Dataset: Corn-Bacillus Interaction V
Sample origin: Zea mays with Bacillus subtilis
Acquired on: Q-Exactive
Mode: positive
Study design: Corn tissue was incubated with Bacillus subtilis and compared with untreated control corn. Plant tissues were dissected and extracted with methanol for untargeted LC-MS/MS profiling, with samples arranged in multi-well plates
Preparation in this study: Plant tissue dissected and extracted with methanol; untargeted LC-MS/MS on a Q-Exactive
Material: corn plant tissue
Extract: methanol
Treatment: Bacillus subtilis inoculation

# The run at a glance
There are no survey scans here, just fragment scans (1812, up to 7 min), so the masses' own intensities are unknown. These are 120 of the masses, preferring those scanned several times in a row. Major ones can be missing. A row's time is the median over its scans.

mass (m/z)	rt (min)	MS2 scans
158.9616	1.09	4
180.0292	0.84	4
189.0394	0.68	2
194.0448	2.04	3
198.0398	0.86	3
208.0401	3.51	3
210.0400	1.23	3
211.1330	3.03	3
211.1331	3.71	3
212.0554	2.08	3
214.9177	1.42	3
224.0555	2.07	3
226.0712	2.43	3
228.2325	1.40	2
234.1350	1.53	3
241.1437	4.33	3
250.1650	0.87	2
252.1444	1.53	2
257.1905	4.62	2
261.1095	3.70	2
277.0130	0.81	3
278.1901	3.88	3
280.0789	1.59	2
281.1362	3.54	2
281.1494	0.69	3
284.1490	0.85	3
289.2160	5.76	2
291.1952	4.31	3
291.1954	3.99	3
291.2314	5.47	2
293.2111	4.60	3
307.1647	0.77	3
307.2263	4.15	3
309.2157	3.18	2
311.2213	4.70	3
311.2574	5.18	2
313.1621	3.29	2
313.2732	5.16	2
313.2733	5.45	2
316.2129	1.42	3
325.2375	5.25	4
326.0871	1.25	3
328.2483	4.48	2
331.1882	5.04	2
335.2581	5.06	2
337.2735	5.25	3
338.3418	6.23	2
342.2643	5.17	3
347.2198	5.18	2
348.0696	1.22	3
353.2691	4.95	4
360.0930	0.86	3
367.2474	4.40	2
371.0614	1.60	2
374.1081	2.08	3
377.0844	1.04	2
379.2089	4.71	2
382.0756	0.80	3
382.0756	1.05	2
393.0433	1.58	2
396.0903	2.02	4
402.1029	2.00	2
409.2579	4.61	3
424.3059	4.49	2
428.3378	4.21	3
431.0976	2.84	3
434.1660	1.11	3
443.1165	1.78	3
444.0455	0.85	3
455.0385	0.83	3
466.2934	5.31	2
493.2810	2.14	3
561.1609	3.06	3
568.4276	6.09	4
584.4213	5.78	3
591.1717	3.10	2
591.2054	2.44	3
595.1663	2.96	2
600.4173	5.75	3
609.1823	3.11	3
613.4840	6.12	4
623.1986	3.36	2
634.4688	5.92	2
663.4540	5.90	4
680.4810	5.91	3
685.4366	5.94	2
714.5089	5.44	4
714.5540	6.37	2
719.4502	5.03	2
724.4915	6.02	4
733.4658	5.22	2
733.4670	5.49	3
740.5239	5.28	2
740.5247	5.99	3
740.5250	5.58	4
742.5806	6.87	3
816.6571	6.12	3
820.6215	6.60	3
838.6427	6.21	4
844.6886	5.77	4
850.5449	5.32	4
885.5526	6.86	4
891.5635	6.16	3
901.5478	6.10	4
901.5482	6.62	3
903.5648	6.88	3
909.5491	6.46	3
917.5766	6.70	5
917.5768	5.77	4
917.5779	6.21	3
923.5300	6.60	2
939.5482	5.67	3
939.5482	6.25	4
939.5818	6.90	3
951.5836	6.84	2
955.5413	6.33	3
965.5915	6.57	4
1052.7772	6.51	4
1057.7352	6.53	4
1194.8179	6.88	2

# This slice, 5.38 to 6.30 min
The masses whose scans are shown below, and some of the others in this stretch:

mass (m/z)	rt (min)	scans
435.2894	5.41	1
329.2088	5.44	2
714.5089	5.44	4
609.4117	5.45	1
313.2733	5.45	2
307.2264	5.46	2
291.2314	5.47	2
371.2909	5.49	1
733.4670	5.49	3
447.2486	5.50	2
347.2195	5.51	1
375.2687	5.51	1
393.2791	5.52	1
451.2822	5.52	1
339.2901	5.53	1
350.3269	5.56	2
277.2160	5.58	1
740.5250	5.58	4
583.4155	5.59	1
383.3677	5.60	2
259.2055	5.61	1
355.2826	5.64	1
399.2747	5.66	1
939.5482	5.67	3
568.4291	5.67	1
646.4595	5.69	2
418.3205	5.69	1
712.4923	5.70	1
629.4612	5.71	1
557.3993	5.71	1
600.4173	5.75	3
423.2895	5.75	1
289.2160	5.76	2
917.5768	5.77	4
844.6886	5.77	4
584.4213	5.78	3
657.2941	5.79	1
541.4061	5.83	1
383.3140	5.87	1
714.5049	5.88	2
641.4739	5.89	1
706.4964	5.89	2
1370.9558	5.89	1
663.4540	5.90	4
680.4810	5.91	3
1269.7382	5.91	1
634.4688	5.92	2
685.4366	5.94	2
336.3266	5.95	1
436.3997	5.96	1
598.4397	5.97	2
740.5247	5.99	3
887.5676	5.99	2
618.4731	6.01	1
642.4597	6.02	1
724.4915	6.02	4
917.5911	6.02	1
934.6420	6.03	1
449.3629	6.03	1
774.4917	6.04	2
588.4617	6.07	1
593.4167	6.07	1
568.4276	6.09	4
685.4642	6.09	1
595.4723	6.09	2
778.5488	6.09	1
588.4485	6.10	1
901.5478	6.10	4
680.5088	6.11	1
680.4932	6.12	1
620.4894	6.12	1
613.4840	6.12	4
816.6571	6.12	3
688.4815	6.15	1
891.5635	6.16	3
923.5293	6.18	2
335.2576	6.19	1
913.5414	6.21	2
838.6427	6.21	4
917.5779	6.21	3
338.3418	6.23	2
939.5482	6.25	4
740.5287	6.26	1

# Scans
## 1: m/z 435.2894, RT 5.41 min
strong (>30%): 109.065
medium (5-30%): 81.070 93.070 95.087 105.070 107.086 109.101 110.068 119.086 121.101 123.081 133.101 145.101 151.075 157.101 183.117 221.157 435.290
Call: Composition C29H39O3+; not identified further.
Assigned peaks: 435.290 precursor; 183.117 C14H15+; 157.101 C12H13+; 151.075 C9H11O2+; 145.101 C11H13+; 133.101 C10H13+; 123.081 C8H11O+; 121.101 C9H13+; 119.086 C9H11+; 109.101 C8H13+; 109.065 C7H9O+; 107.086 C8H11+; 105.070 C8H9+; 95.087 C7H11+; 93.070 C7H9+; 81.070 C6H9+

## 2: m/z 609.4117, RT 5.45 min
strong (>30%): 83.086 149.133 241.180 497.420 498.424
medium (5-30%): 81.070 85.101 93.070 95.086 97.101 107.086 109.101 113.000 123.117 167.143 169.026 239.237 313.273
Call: C31H62O9P+; most likely C31H61O9P as [M+H]+. No structure assigned. Likely class: Glycerophospholipids.
Assigned peaks: 497.420 C30H57O5+; 313.273 C19H37O3+; 241.180 C14H25O3+; 239.237 C16H31O+; 169.026 C4H10O5P+; 167.143 C11H19O+; 149.133 C11H17+; 123.117 C9H15+; 113.000 CH6O4P+; 109.101 C8H13+; 107.086 C8H11+; 97.101 C7H13+; 95.086 C7H11+; 93.070 C7H9+; 85.101 C6H13+; 83.086 C6H11+; 81.070 C6H9+
Possible structures for C31H61O9P [M+H]+ (probability): CCCCCCCCCCCCCCCC(=O)OCC(COP(=O)(O)OC)OC(=O)CCCCCCCCCCO (in silico) 0.16; CCCCCCCCCCCCCCCC(=O)OC(COC(=O)CCCCCCCCCCO)COP(=O)(O)OC (in silico) 0.03; other 0.81

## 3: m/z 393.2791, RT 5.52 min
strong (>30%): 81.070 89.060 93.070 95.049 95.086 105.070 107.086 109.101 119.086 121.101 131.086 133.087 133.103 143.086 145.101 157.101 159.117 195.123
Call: Ion formula probably C27H37O2+.
Assigned peaks: 159.117 C12H15+; 157.101 C12H13+; 145.101 C11H13+; 143.086 C11H11+; 131.086 C10H11+; 121.101 C9H13+; 119.086 C9H11+; 109.101 C8H13+; 107.086 C8H11+; 105.070 C8H9+; 95.086 C7H11+; 95.049 C6H7O+; 93.070 C7H9+; 81.070 C6H9+
Possible structures for C27H36O2 [M+H]+ (probability): 3-hydroxy-10'-apo-alpha-carotenal, CC(C=CC=O)=CC=CC=C(C)C=CC=C(C)C=CC1C(C)=CC(O)CC1(C)C 0.37; other 0.63

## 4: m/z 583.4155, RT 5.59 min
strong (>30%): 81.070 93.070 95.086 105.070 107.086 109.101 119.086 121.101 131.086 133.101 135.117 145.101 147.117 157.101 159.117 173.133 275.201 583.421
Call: Level 3: related to the [M+H]+ ion of Astaxanthin, CC(C=CC=C(C)C=CC1C(C)C(=O)C(=O)CC1(C)C)=CC=CC=C(C)C=CC=C(C)C=CC1C(C)C(=O)C(=O)CC1(C)C, with +H2 -O (-13.9793 Da). So [M+H]+ of C40H54O3. The formula is firmer than the structure.
Assigned peaks: 583.421 precursor; 173.133 C13H17+; 159.117 C12H15+; 157.101 C12H13+; 147.117 C11H15+; 145.101 C11H13+; 135.117 C10H15+; 133.101 C10H13+; 131.086 C10H11+; 121.101 C9H13+; 119.086 C9H11+; 109.101 C8H13+; 107.086 C8H11+; 105.070 C8H9+; 95.086 C7H11+; 93.070 C7H9+; 81.070 C6H9+

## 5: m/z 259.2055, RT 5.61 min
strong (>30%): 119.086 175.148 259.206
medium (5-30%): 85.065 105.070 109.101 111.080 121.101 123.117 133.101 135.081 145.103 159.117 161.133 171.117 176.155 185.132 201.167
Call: Composition C18H27O+; not identified further. Likely class: Prenol lipids.
Assigned peaks: 259.206 precursor; 185.132 C14H17+ (C4H10O lost); 176.155 C13H20+•; 175.148 C13H19+ (C5H8O lost); 171.117 C13H15+ (C5H12O lost); 161.133 C12H17+ (C6H10O lost); 159.117 C12H15+; 135.081 C9H11O+; 133.101 C10H13+; 123.117 C9H15+; 121.101 C9H13+; 119.086 C9H11+; 111.080 C7H11O+; 109.101 C8H13+; 105.070 C8H9+; 85.065 C5H9O+

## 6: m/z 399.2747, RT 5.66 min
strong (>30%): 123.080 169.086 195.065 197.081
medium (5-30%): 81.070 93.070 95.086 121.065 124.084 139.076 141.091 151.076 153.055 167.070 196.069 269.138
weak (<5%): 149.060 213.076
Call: C22H39O6+; most likely C22H38O6 as [M+H]+. No structure assigned.
Assigned peaks: 269.138 C14H21O5+; 213.076 C10H13O5+; 197.081 C10H13O4+; 195.065 C10H11O4+; 169.086 C9H13O3+; 167.070 C9H11O3+; 153.055 C8H9O3+; 151.076 C9H11O2+; 149.060 C9H9O2+; 141.091 C8H13O2+; 139.076 C8H11O2+; 123.080 C8H11O+; 121.065 C8H9O+; 95.086 C7H11+; 93.070 C7H9+; 81.070 C6H9+

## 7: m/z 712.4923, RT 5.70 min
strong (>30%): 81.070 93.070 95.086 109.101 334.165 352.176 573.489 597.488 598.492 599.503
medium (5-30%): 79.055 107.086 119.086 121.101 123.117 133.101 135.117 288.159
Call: Composition C39H71NO8P+; not identified further.
Assigned peaks: 573.489 C37H65O4+; 334.165 C18H24NO5+; 288.159 C17H22NO3+; 135.117 C10H15+; 133.101 C10H13+; 123.117 C9H15+; 121.101 C9H13+; 119.086 C9H11+; 109.101 C8H13+; 107.086 C8H11+; 95.086 C7H11+; 93.070 C7H9+; 81.070 C6H9+; 79.055 C6H7+

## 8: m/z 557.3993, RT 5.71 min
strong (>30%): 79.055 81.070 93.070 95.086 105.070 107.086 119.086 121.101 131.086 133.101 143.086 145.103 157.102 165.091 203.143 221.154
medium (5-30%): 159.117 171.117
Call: Formula C38H52O3 ([M+H]+), rings plus double bonds: 13. No structure assigned.
Assigned peaks: 221.154 C14H21O2+; 203.143 C14H19O+; 171.117 C13H15+; 165.091 C10H13O2+; 159.117 C12H15+; 157.102 C12H13+; 143.086 C11H11+; 133.101 C10H13+; 131.086 C10H11+; 121.101 C9H13+; 119.086 C9H11+; 107.086 C8H11+; 105.070 C8H9+; 95.086 C7H11+; 93.070 C7H9+; 81.070 C6H9+; 79.055 C6H7+

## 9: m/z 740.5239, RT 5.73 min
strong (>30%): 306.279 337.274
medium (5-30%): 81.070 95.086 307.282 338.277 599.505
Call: LNAPE 18:2/N-18:2, CCCCCC=CCC=CCCCCCCCC(=O)NCCOP(=O)(O)OCC(O)COC(=O)CCCCCCCC=CCC=CCCCCC or a close isomer (C41H74NO8P, [M+H]+). Likely class: Glycerophospholipids.
Assigned peaks: 599.505 C39H67O4+; 337.274 C21H37O3+; 306.279 C20H36NO+; 95.086 C7H11+; 81.070 C6H9+
Possible structures for C41H74NO8P [M+H]+ (probability): LNAPE 18:2/N-18:2, CCCCCC=CCC=CCCCCCCCC(=O)NCCOP(=O)(O)OCC(O)COC(=O)CCCCCCCC=CCC=CCCCCC 0.35; other 0.65

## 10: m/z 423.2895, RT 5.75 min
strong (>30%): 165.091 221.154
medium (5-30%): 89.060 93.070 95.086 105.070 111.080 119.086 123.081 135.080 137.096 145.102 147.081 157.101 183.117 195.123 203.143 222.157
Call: Composition C28H39O3+; not identified further.
Assigned peaks: 221.154 C14H21O2+; 203.143 C14H19O+; 183.117 C14H15+; 165.091 C10H13O2+; 157.101 C12H13+; 147.081 C10H11O+; 145.102 C11H13+; 137.096 C9H13O+; 135.080 C9H11O+; 123.081 C8H11O+; 119.086 C9H11+; 111.080 C7H11O+; 105.070 C8H9+; 95.086 C7H11+; 93.070 C7H9+

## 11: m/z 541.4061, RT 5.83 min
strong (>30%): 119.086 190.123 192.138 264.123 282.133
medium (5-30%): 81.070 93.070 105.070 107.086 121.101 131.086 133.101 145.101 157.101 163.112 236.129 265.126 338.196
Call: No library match. No confident formula. Low-mass fragments fit 163.112 C11H15O+, 157.101 C12H13+, 145.101 C11H13+, 133.101 C10H13+, 131.086 C10H11+, 121.101 C9H13+, 119.086 C9H11+, 107.086 C8H11+, 105.070 C8H9+, 93.070 C7H9+, 81.070 C6H9+.

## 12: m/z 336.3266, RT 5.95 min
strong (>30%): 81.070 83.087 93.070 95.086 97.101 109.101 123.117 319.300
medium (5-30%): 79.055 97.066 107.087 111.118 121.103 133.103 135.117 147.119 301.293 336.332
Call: Composition C22H42NO+; not identified further.
Assigned peaks: 319.300 C22H39O+ (NH3 lost); 135.117 C10H15+; 123.117 C9H15+; 109.101 C8H13+; 97.101 C7H13+; 95.086 C7H11+; 93.070 C7H9+; 83.087 C6H11+; 81.070 C6H9+; 79.055 C6H7+

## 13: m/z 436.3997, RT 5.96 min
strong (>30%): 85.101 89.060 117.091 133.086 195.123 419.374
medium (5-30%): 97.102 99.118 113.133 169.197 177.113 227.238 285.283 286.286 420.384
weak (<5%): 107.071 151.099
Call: C24H54NO5+; most likely C24H50O5 as [M+NH4]+. No structure assigned. Likely class: Organooxygen compounds.
Assigned peaks: 419.374 C24H51O5+ (NH3 lost); 227.238 C15H31O+; 195.123 C8H19O5+; 117.091 C6H13O2+; 113.133 C8H17+; 107.071 C4H11O3+; 99.118 C7H15+; 97.102 C7H13+; 85.101 C6H13+
Possible structures for C24H50O5 [M+NH4]+ (probability): 2-[2-[2-(2-hexadecoxyethoxy)ethoxy]ethoxy]ethanol, CCCCCCCCCCCCCCCCOCCOCCOCCOCCO 0.43; CCCCCCCCCCCCOCC(C)OCC(C)OCC(C)OCC(C)O 0.08; CCCCCCCCCCCCCCCOCC(C)OCCOCCOCCO (in silico) 0.03; other 0.46

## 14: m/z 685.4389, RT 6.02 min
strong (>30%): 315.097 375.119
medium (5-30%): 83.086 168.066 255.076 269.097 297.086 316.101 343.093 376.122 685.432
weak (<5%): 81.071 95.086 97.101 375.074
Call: Ion formula probably C42H63NaO4P+. This ion alone may not settle the call.

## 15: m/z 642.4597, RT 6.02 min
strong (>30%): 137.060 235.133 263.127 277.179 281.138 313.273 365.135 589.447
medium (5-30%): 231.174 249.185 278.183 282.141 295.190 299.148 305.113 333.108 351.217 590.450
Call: Ion formula probably C35H64NO9+. This ion alone may not settle the call.
Assigned peaks: 351.217 C20H31O5+; 313.273 C19H37O3+; 299.148 C15H23O6+; 295.190 C17H27O4+; 281.138 C15H21O5+; 277.179 C17H25O3+; 263.127 C15H19O4+; 249.185 C16H25O2+; 235.133 C14H19O3+; 231.174 C16H23O+; 137.060 C8H9O2+

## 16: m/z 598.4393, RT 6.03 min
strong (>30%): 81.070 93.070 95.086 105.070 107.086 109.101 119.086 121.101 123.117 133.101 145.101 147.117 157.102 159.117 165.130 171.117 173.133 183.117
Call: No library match. No confident formula. Low-mass fragments fit 173.133 C13H17+, 171.117 C13H15+, 159.117 C12H15+, 157.102 C12H13+, 147.117 C11H15+, 145.101 C11H13+, 133.101 C10H13+, 123.117 C9H15+, 121.101 C9H13+, 119.086 C9H11+, 109.101 C8H13+, 107.086 C8H11+, 105.070 C8H9+, 95.086 C7H11+, 93.070 C7H9+, 81.070 C6H9+.

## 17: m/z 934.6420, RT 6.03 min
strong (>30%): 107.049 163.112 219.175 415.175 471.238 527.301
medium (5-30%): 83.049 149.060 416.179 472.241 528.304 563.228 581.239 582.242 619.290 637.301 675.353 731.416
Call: Likely CC(C)(C)c1cc(CCC(=O)OCC(CO)(COC(=O)CCc2cc(C(C)(C)C)c(O)c(C(C)(C)C)c2)COC(=O)CCc2cc(C(C)(C)C)c(O)c(C(C)(C)C)c2)cc(C(C)(C)C)c1O (C56H84O10, [M+NH4]+).
Assigned peaks: 637.301 C36H45O10+; 581.239 C32H37O10+; 527.301 C31H43O7+; 471.238 C27H35O7+; 415.175 C23H27O7+; 219.175 C15H23O+; 163.112 C11H15O+; 149.060 C9H9O2+; 107.049 C7H7O+ hydroxybenzyl; 83.049 C5H7O+
Possible structures for C56H84O10 [M+NH4]+ (probability): CC(C)(C)c1cc(CCC(=O)OCC(CO)(COC(=O)CCc2cc(C(C)(C)C)c(O)c(C(C)(C)C)c2)COC(=O)CCc2cc(C(C)(C)C)c(O)c(C(C)(C)C)c2)cc(C(C)(C)C)c1O 0.75; other 0.25

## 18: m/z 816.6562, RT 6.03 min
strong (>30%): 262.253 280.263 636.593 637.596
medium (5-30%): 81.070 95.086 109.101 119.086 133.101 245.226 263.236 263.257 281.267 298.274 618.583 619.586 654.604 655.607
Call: C46H90NO10+; most likely C46H89NO10 as [M+H]+. No structure assigned.
Assigned peaks: 654.604 C40H80NO5+; 636.593 C40H78NO4+; 618.583 C40H76NO3+; 298.274 C18H36NO2+; 280.263 C18H34NO+; 263.236 C18H31O+; 262.253 C18H32N+; 245.226 C18H29+; 133.101 C10H13+; 119.086 C9H11+; 109.101 C8H13+; 95.086 C7H11+; 81.070 C6H9+

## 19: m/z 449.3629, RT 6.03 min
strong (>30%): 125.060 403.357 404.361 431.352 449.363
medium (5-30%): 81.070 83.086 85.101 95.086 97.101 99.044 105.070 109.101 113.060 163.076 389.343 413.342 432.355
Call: Composition C28H49O4+; not identified further.
Assigned peaks: 431.352 C28H47O3+ (H2O lost); 413.342 C28H45O2+ (2 H2O lost); 403.357 C27H47O2+ (CH2O2 lost); 389.343 C26H45O2+ (C2H4O2 lost); 163.076 C10H11O2+; 125.060 C7H9O2+; 113.060 C6H9O2+; 109.101 C8H13+; 105.070 C8H9+; 99.044 C5H7O2+; 97.101 C7H13+; 95.086 C7H11+; 85.101 C6H13+; 83.086 C6H11+; 81.070 C6H9+

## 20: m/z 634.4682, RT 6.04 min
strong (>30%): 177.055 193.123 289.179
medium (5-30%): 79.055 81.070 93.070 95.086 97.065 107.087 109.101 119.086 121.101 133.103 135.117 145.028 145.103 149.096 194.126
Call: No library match. No confident formula. Low-mass fragments fit 149.096 C10H13O+, 135.117 C10H15+, 121.101 C9H13+, 119.086 C9H11+, 109.101 C8H13+, 97.065 C6H9O+, 95.086 C7H11+, 93.070 C7H9+, 81.070 C6H9+, 79.055 C6H7+.

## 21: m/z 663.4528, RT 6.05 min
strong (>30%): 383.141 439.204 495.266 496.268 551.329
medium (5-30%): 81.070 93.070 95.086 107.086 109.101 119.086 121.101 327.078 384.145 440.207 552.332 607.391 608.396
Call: Formula C42H63O4P, ion [M+H]+. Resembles Tris(2,4-di-tert-butylphenyl)phosphate (CC(C)(C)c1ccc(OP(=O)(Oc2ccc(C(C)(C)C)cc2C(C)(C)C)Oc2ccc(C(C)(C)C)cc2C(C)(C)C)c(C(C)(C)C)c1) but not peak for peak; possibly an isomer. Belongs to Organic acids and derivatives > Organic phosphoric acids and derivatives.
Assigned peaks: 607.391 C38H56O4P+ (C4H8 lost); 551.329 C34H48O4P+; 495.266 C30H40O4P+; 439.204 C26H32O4P+; 383.141 C22H24O4P+; 327.078 C18H16O4P+

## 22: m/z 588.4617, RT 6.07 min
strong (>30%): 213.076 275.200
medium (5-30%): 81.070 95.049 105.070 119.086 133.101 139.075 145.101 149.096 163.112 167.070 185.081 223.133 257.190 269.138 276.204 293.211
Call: Ion formula probably C36H62NO5+. This ion alone may not settle the call.
Assigned peaks: 293.211 C18H29O3+; 275.200 C18H27O2+; 269.138 C14H21O5+; 257.190 C18H25O+; 223.133 C13H19O3+; 213.076 C10H13O5+; 185.081 C9H13O4+; 167.070 C9H11O3+; 163.112 C11H15O+; 149.096 C10H13O+; 145.101 C11H13+; 139.075 C8H11O2+; 133.101 C10H13+; 119.086 C9H11+; 105.070 C8H9+; 95.049 C6H7O+; 81.070 C6H9+

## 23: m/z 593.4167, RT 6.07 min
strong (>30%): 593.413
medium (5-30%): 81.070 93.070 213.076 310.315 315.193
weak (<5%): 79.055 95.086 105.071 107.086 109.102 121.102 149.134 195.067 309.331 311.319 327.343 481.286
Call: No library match. No confident formula. Low-mass fragments fit 107.086 C8H11+, 93.070 C7H9+, 81.070 C6H9+.

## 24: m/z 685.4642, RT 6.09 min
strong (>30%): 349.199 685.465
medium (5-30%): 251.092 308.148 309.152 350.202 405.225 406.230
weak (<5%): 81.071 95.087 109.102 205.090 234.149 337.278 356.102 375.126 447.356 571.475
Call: Ion formula probably C39H66NaO8+. This ion alone may not settle the call.
Assigned peaks: 685.465 precursor; 571.475 C37H63O4+; 405.225 C21H34NaO6+; 349.199 C18H30NaO5+; 251.092 C13H15O5+; 81.071 C6H9+

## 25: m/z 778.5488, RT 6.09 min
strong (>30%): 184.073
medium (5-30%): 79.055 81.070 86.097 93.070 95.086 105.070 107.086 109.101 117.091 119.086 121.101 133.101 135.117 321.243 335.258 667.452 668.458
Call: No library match. No confident formula. Low-mass fragments fit 135.117 C10H15+, 133.101 C10H13+, 121.101 C9H13+, 119.086 C9H11+, 117.091 C6H13O2+, 109.101 C8H13+, 107.086 C8H11+, 105.070 C8H9+, 95.086 C7H11+, 93.070 C7H9+, 86.097 C5H12N+, 81.070 C6H9+, 79.055 C6H7+.

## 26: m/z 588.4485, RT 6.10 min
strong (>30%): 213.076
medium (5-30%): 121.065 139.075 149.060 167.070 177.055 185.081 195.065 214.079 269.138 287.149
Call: C32H62NO8+; most likely C32H58O8 as [M+NH4]+. No structure assigned. Likely class: Carboxylic acids and derivatives.
Assigned peaks: 287.149 C14H23O6+; 269.138 C14H21O5+; 213.076 C10H13O5+; 195.065 C10H11O4+; 185.081 C9H13O4+; 177.055 C10H9O3+; 167.070 C9H11O3+; 149.060 C9H9O2+; 139.075 C8H11O2+; 121.065 C8H9O+
Possible structures for C32H58O8 [M+NH4]+ (probability): tris(2-ethylhexyl) 2-acetyloxypropane-1,2,3-tricarboxylate, CCCCC(CC)COC(=O)CC(CC(=O)OCC(CC)CCCC)(OC(C)=O)C(=O)OCC(CC)CCCC 0.27; other 0.73

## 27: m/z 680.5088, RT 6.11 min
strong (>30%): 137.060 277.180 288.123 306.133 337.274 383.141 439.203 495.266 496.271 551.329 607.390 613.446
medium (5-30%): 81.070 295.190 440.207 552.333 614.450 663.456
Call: Ion formula probably C39H70NO8+.
Assigned peaks: 613.446 C38H61O6+; 337.274 C21H37O3+; 306.133 C16H20NO5+; 295.190 C17H27O4+; 288.123 C16H18NO4+; 277.180 C17H25O3+; 137.060 C8H9O2+; 81.070 C6H9+

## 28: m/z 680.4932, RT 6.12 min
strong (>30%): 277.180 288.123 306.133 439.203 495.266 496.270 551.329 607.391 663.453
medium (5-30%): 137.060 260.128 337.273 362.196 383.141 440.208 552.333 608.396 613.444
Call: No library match. No confident formula.

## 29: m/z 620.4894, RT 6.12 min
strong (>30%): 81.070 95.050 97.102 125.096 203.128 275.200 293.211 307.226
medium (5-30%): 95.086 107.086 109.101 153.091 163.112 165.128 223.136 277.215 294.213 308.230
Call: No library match. No confident formula. Low-mass fragments fit 165.128 C11H17O+, 125.096 C8H13O+, 109.101 C8H13+, 107.086 C8H11+, 95.086 C7H11+, 81.070 C6H9+.

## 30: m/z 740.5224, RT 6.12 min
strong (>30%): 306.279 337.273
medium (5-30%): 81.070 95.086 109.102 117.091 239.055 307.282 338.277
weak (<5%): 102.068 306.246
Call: C41H75NO8P+; most likely C41H74NO8P as [M+H]+. No structure assigned. Likely class: Glycerophospholipids. This scan alone may not settle the call.
Assigned peaks: 337.273 C21H37O3+; 306.279 C20H36NO+; 117.091 C6H13O2+; 95.086 C7H11+; 81.070 C6H9+

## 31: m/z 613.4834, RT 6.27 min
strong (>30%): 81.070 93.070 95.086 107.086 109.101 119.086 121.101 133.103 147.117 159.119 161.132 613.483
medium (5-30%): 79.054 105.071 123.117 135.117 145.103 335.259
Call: C39H65O5+; most likely C39H64O5 as [M+H]+. No structure assigned. Likely class: Glycerolipids.
Assigned peaks: 613.483 precursor; 335.259 C21H35O3+; 161.132 C12H17+; 147.117 C11H15+; 135.117 C10H15+; 123.117 C9H15+; 121.101 C9H13+; 119.086 C9H11+; 109.101 C8H13+; 107.086 C8H11+; 95.086 C7H11+; 93.070 C7H9+; 81.070 C6H9+; 79.054 C6H7+

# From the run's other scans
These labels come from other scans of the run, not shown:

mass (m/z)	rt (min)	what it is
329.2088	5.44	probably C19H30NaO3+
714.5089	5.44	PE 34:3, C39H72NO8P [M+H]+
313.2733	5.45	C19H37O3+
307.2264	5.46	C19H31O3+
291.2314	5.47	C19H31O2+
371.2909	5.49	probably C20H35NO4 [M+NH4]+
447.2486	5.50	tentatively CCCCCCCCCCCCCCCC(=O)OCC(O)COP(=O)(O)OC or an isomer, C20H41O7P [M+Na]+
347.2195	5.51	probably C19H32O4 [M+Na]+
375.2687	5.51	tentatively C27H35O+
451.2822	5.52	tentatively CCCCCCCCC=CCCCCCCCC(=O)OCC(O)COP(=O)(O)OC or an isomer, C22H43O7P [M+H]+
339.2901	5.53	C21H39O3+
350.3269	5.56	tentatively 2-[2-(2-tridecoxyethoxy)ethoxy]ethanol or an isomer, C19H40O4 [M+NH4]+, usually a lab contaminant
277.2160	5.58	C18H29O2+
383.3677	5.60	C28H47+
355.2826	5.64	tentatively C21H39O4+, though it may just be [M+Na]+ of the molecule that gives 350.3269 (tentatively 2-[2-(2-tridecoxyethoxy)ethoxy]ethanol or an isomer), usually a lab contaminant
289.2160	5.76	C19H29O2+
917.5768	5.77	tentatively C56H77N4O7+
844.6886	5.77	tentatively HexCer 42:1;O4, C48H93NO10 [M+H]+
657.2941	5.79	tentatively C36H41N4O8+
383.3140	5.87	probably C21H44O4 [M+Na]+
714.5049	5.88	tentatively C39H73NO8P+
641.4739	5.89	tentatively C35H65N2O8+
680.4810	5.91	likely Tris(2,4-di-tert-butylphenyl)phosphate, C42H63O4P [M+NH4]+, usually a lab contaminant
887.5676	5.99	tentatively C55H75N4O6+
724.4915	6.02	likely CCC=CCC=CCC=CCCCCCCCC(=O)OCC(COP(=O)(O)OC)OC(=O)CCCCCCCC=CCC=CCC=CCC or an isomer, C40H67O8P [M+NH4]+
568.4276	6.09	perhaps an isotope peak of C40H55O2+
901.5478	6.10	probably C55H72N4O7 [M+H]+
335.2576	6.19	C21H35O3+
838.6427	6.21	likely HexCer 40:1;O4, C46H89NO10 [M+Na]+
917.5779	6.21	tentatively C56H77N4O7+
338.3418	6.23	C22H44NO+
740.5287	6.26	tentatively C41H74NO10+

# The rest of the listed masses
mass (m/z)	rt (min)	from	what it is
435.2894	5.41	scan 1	C29H39O3+
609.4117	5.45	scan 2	probably C31H61O9P [M+H]+
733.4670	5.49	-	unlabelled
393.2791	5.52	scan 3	tentatively C27H37O2+
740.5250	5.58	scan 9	LNAPE 18:2/N-18:2 or an isomer, C41H74NO8P [M+H]+
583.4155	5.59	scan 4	probably C40H54O3 [M+H]+
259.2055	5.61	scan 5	C18H27O+
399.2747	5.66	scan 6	probably C22H38O6 [M+H]+
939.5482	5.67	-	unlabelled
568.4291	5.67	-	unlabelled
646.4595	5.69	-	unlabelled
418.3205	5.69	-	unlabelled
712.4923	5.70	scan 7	C39H71NO8P+
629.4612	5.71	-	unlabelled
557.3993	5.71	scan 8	probably C38H52O3 [M+H]+
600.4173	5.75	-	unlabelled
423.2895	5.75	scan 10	C28H39O3+
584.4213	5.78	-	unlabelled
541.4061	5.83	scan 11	unlabelled
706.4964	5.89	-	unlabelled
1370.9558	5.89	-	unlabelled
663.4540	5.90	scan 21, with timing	probably [M+H]+ of the molecule that gives 680.4810 (likely Tris(2,4-di-tert-butylphenyl)phosphate), usually a lab contaminant
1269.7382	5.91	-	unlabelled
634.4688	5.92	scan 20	unlabelled
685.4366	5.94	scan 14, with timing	probably [M+Na]+ of the molecule that gives 680.4810 (likely Tris(2,4-di-tert-butylphenyl)phosphate), usually a lab contaminant
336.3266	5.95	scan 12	C22H42NO+
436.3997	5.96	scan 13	probably C24H50O5 [M+NH4]+
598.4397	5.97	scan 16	unlabelled
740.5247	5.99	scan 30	probably C41H74NO8P [M+H]+
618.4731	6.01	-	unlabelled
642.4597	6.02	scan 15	tentatively C35H64NO9+
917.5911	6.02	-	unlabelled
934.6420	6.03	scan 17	likely CC(C)(C)c1cc(CCC(=O)OCC(CO)(COC(=O)CCc2cc(C(C)(C)C)c(O)c(C(C)(C)C)c2)COC(=O)CCc2cc(C(C)(C)C)c(O)c(C(C)(C)C)c2)cc(C(C)(C)C)c1O, C56H84O10 [M+NH4]+, usually a lab contaminant
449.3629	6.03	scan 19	C28H49O4+
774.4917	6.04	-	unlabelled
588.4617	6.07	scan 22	tentatively C36H62NO5+
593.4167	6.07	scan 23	unlabelled
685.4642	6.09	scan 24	tentatively C39H66NaO8+
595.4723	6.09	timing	probably [M+H-H2O]+ of the molecule that gives 613.4840 (C39H64O5)
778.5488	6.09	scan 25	unlabelled
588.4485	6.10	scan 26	probably C32H58O8 [M+NH4]+
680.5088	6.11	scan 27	tentatively C39H70NO8+
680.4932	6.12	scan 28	unlabelled
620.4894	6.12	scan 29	unlabelled
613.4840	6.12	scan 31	probably C39H64O5 [M+H]+
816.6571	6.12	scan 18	probably C46H89NO10 [M+H]+
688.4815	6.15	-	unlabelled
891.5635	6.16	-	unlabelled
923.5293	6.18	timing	probably [M+Na]+ of the molecule that gives 901.5478 (C55H72N4O7)
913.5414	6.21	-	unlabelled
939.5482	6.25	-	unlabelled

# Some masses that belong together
- At 5.91 min, 3 masses probably come from one molecule, likely Tris(2,4-di-tert-butylphenyl)phosphate (C42H63O4P), usually a lab contaminant: 680.4810 [M+NH4]+, 663.4540 [M+H]+ and 685.4366 [M+Na]+.
- At 6.10 min, 2 masses probably come from one molecule, C55H72N4O7: 901.5478 [M+H]+ and 923.5293 [M+Na]+.
- At 6.12 min, 2 masses probably come from one molecule, C39H64O5: 613.4840 [M+H]+ and 595.4723 [M+H-H2O]+.